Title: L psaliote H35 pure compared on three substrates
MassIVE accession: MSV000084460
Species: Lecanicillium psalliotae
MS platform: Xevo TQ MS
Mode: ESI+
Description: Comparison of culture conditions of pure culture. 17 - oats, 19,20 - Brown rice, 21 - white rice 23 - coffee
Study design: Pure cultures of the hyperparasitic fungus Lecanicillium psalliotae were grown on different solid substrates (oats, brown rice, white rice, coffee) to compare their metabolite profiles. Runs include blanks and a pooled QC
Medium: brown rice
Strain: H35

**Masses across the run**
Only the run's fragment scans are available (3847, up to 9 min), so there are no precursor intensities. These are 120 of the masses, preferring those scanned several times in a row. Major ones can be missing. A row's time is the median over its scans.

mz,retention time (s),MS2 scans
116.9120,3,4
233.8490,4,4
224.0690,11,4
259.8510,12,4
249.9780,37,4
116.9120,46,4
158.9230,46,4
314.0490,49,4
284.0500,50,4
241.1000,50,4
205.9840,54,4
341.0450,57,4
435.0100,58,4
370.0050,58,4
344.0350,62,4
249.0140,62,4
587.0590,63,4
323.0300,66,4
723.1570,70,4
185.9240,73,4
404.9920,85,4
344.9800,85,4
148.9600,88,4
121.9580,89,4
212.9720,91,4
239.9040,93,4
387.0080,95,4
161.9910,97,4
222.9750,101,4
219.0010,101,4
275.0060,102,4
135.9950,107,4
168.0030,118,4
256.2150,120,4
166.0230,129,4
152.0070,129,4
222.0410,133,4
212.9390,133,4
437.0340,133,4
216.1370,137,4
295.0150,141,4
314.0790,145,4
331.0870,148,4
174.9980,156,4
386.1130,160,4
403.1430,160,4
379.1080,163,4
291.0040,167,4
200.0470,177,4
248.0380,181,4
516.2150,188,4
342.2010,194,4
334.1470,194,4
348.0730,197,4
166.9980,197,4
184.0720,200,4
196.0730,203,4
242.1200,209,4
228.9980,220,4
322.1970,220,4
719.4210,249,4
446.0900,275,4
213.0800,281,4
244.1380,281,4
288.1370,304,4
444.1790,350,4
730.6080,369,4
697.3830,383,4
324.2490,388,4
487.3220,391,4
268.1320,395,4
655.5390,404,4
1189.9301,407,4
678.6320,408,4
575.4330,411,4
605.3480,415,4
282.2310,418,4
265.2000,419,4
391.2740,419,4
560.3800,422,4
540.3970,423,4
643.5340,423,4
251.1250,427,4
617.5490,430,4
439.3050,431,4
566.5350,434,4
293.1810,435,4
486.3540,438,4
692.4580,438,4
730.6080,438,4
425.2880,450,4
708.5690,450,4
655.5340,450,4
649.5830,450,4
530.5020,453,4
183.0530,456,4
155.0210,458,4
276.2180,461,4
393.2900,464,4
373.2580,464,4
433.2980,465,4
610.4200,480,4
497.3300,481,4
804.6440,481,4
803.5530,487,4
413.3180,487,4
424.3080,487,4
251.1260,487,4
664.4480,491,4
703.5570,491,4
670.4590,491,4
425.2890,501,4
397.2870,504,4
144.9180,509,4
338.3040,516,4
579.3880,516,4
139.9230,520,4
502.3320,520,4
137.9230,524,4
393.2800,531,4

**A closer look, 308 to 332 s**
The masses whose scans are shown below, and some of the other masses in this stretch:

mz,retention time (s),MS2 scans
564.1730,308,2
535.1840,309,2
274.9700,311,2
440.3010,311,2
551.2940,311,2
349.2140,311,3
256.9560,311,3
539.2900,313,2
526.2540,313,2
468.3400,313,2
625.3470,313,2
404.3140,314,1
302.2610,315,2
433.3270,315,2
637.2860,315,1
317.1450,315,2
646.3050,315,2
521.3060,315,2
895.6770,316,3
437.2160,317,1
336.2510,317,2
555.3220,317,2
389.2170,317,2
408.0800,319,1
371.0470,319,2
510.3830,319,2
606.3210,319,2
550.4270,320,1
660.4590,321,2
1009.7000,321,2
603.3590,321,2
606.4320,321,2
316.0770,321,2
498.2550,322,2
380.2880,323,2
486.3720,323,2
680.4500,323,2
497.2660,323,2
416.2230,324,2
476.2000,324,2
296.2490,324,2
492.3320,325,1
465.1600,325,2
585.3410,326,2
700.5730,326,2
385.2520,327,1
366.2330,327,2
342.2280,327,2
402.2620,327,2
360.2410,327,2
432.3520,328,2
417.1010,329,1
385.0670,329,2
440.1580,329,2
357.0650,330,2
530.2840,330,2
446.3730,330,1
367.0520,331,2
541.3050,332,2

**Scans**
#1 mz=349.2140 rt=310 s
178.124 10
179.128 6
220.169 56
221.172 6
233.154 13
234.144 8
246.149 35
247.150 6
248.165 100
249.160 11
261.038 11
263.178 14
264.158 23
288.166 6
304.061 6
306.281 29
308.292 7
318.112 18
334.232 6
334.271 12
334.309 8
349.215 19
Ranked ion formulas (unconfirmed): C19H29N2O4+ 0.11.

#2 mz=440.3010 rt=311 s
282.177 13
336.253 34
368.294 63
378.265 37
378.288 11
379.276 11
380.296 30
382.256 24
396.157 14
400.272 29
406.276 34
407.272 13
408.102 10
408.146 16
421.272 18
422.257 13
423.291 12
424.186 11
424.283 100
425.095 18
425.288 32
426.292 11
Ranked ion formulas (unconfirmed): C24H42NO6+ 0.18.

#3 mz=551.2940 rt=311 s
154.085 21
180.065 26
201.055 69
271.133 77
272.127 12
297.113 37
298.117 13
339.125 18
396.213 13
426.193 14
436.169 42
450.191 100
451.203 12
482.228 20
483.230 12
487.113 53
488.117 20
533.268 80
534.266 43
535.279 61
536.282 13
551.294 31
Mass differences fit NH3 to 534.266, C5H8 to 483.230.

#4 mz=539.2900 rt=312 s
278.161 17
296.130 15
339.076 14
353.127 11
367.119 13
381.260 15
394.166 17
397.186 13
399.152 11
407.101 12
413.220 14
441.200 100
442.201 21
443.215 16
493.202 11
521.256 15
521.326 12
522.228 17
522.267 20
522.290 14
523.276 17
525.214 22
No confident match or formula.

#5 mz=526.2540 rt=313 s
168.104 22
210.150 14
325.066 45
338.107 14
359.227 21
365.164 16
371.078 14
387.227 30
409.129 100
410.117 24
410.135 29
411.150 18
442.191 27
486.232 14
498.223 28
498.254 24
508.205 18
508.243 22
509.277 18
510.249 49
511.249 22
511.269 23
Mass differences fit H2O to 508.243, C2H4 to 498.223.

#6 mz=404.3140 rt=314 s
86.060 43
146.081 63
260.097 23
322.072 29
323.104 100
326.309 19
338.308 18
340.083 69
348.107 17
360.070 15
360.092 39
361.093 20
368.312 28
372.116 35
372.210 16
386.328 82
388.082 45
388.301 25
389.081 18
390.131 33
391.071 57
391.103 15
By mass alone: 146.081 C6H12NO3+, 86.060 C4H8NO+.

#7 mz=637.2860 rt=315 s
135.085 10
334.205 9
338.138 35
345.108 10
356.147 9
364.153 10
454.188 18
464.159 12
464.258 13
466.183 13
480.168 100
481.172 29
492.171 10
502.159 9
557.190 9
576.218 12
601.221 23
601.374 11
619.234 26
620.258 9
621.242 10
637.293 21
Ranked ion formulas (unconfirmed): C33H41N4O9+ 0.09.

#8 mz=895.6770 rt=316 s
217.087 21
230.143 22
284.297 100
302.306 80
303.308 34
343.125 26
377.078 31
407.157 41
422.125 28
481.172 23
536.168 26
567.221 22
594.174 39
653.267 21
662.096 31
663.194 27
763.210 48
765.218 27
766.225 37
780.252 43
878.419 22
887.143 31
Ion formula probably C54H91N2O8+. Some main peaks are unassigned, so the spectrum may be mixed.

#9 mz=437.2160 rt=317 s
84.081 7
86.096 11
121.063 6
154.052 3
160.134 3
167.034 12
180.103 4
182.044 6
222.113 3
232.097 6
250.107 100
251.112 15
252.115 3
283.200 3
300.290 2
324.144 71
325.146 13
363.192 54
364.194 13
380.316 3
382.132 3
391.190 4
By mass alone: 86.096 C5H12N+, 84.081 C5H10N+.

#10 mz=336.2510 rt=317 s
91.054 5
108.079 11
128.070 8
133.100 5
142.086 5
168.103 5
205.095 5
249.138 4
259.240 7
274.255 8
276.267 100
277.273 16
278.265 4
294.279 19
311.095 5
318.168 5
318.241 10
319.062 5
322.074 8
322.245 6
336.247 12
By mass alone: 91.054 C7H7+.

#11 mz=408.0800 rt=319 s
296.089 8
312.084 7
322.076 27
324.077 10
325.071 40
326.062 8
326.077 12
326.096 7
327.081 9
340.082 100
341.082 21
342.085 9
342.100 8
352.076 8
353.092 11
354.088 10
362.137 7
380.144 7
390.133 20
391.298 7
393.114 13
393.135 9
Ranked ion formulas (unconfirmed): C16H20FKN3O4S+ 0.48.

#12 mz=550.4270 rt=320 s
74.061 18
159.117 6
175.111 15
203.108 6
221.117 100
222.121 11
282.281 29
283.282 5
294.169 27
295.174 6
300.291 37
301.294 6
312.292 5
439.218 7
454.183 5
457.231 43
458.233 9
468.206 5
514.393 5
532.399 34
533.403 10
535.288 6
Ion formula probably C36H56NO3+.
Peak formulas, by exact mass:
  m/z 74.061 C3H8NO+
  m/z 159.117 C12H15+
  m/z 175.111 C12H15O+
  m/z 203.108 C13H15O2+
  m/z 221.117 C13H17O3+
  m/z 282.281 C18H36NO+
  m/z 300.291 C18H38NO2+
  m/z 312.292 C19H38NO2+

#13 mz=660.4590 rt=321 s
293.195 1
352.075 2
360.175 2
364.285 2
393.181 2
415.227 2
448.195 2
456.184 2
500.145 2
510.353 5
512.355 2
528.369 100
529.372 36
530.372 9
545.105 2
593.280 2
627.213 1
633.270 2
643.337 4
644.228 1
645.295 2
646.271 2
Ranked ion formulas (unconfirmed): C37H62N3O7+ 0.17.

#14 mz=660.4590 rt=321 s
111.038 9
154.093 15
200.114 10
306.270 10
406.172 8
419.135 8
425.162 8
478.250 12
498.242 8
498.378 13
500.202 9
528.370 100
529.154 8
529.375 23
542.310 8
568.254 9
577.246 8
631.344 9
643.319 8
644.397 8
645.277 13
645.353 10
Ranked ion formulas (unconfirmed): C35H67NO8P+ 0.09.

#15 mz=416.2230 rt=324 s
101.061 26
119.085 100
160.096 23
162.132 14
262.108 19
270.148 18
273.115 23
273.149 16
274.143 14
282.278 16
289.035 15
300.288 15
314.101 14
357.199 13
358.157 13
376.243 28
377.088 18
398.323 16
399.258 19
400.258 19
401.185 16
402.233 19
Ion formula probably C27H30NO3+.

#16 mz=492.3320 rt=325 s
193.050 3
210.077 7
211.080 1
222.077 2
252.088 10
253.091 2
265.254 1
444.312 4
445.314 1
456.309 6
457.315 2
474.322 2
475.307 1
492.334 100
Mass differences fit H2O to 474.322, 2 H2O to 456.309.

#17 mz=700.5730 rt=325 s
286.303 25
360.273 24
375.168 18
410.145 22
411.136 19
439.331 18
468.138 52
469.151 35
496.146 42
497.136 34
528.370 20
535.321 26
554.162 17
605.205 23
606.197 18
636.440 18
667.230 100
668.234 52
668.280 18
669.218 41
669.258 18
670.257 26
Ion formula probably C40H78NO8+. Some main peaks are unassigned, so the spectrum may be mixed.

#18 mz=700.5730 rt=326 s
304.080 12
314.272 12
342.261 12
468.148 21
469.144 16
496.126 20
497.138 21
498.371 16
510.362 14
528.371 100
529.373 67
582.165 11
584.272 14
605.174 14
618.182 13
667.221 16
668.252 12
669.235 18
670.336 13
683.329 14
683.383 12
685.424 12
Ion formula probably C40H78NO8+. Some main peaks are unassigned, so the spectrum may be mixed.

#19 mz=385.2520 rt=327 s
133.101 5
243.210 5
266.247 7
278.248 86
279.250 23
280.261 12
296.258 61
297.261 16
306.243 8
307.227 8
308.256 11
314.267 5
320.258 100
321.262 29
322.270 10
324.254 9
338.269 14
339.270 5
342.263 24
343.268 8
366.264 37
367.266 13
By mass alone: 133.101 C10H13+. Ranked ion formulas (unconfirmed): C20H37N2O3S+ 0.20.

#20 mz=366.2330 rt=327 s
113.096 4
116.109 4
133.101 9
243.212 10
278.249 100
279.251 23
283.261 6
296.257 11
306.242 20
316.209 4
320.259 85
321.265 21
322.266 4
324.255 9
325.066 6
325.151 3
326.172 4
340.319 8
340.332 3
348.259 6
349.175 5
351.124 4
By mass alone: 133.101 C10H13+.

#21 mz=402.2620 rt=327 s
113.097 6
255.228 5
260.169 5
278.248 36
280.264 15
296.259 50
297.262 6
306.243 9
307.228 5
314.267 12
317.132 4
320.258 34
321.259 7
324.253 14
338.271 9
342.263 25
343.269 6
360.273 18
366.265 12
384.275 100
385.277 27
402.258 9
Ion formula probably C22H37NNaO4+.

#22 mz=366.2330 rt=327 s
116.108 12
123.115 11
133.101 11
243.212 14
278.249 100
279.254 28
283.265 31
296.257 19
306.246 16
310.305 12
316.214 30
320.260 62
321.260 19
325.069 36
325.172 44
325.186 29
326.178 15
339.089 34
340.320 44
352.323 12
By mass alone: 133.101 C10H13+, 116.108 C6H14NO+.

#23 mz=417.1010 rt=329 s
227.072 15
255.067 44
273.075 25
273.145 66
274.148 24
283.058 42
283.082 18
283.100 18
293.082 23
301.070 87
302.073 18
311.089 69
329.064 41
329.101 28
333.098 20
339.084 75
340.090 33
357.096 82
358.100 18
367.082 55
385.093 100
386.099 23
Ranked ion formulas (unconfirmed): C20H16F3N4OS+ 0.81. Top candidate: [M+H]+ of C20H15F3N4OS. Under C20H16F3N4OS+: peaks explained: 385.093 C19H15F2N4OS+, 357.096 C18H12F3N4O+, 329.101 C17H12F3N4+, 329.064 C16H8F3N4O+, 301.070 C15H8F3N4+, 293.082 C16H15F2OS+, 283.082 C12H13F2N4S+.

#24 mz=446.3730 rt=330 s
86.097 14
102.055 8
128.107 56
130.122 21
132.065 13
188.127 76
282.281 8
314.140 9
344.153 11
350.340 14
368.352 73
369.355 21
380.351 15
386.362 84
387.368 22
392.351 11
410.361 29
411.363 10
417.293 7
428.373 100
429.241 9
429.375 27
By mass alone: 128.107 C7H14NO+, 102.055 C4H8NO2+, 86.097 C5H12N+.

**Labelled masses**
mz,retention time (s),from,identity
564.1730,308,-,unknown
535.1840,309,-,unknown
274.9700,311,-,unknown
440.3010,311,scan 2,unknown
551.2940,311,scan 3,unknown
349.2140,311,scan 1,unknown
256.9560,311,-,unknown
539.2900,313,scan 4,unknown
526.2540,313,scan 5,unknown
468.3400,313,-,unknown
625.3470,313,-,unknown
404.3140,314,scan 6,unknown
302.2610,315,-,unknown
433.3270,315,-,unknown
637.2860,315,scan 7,unknown
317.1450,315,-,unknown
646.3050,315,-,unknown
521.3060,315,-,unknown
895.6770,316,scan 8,tentatively C54H91N2O8+ (the spectrum may be mixed)
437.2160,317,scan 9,unknown
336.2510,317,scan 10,unknown
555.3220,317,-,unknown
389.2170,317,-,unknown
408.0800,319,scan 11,unknown
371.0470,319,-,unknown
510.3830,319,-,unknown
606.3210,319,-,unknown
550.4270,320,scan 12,tentatively C36H56NO3+
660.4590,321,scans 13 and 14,unknown
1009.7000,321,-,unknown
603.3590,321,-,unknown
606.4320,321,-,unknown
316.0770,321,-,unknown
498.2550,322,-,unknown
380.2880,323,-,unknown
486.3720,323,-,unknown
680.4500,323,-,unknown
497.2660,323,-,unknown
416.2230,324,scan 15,tentatively C27H30NO3+
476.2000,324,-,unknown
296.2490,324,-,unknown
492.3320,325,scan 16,unknown
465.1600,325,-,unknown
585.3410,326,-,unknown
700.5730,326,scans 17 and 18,tentatively C40H78NO8+ (the spectrum may be mixed)
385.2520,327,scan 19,unknown
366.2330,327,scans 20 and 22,unknown
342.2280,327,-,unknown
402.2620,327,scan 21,tentatively C22H37NNaO4+
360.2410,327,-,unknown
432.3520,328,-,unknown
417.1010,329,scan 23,unknown
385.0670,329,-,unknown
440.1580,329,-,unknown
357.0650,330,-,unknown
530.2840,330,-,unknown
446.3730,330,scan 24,unknown
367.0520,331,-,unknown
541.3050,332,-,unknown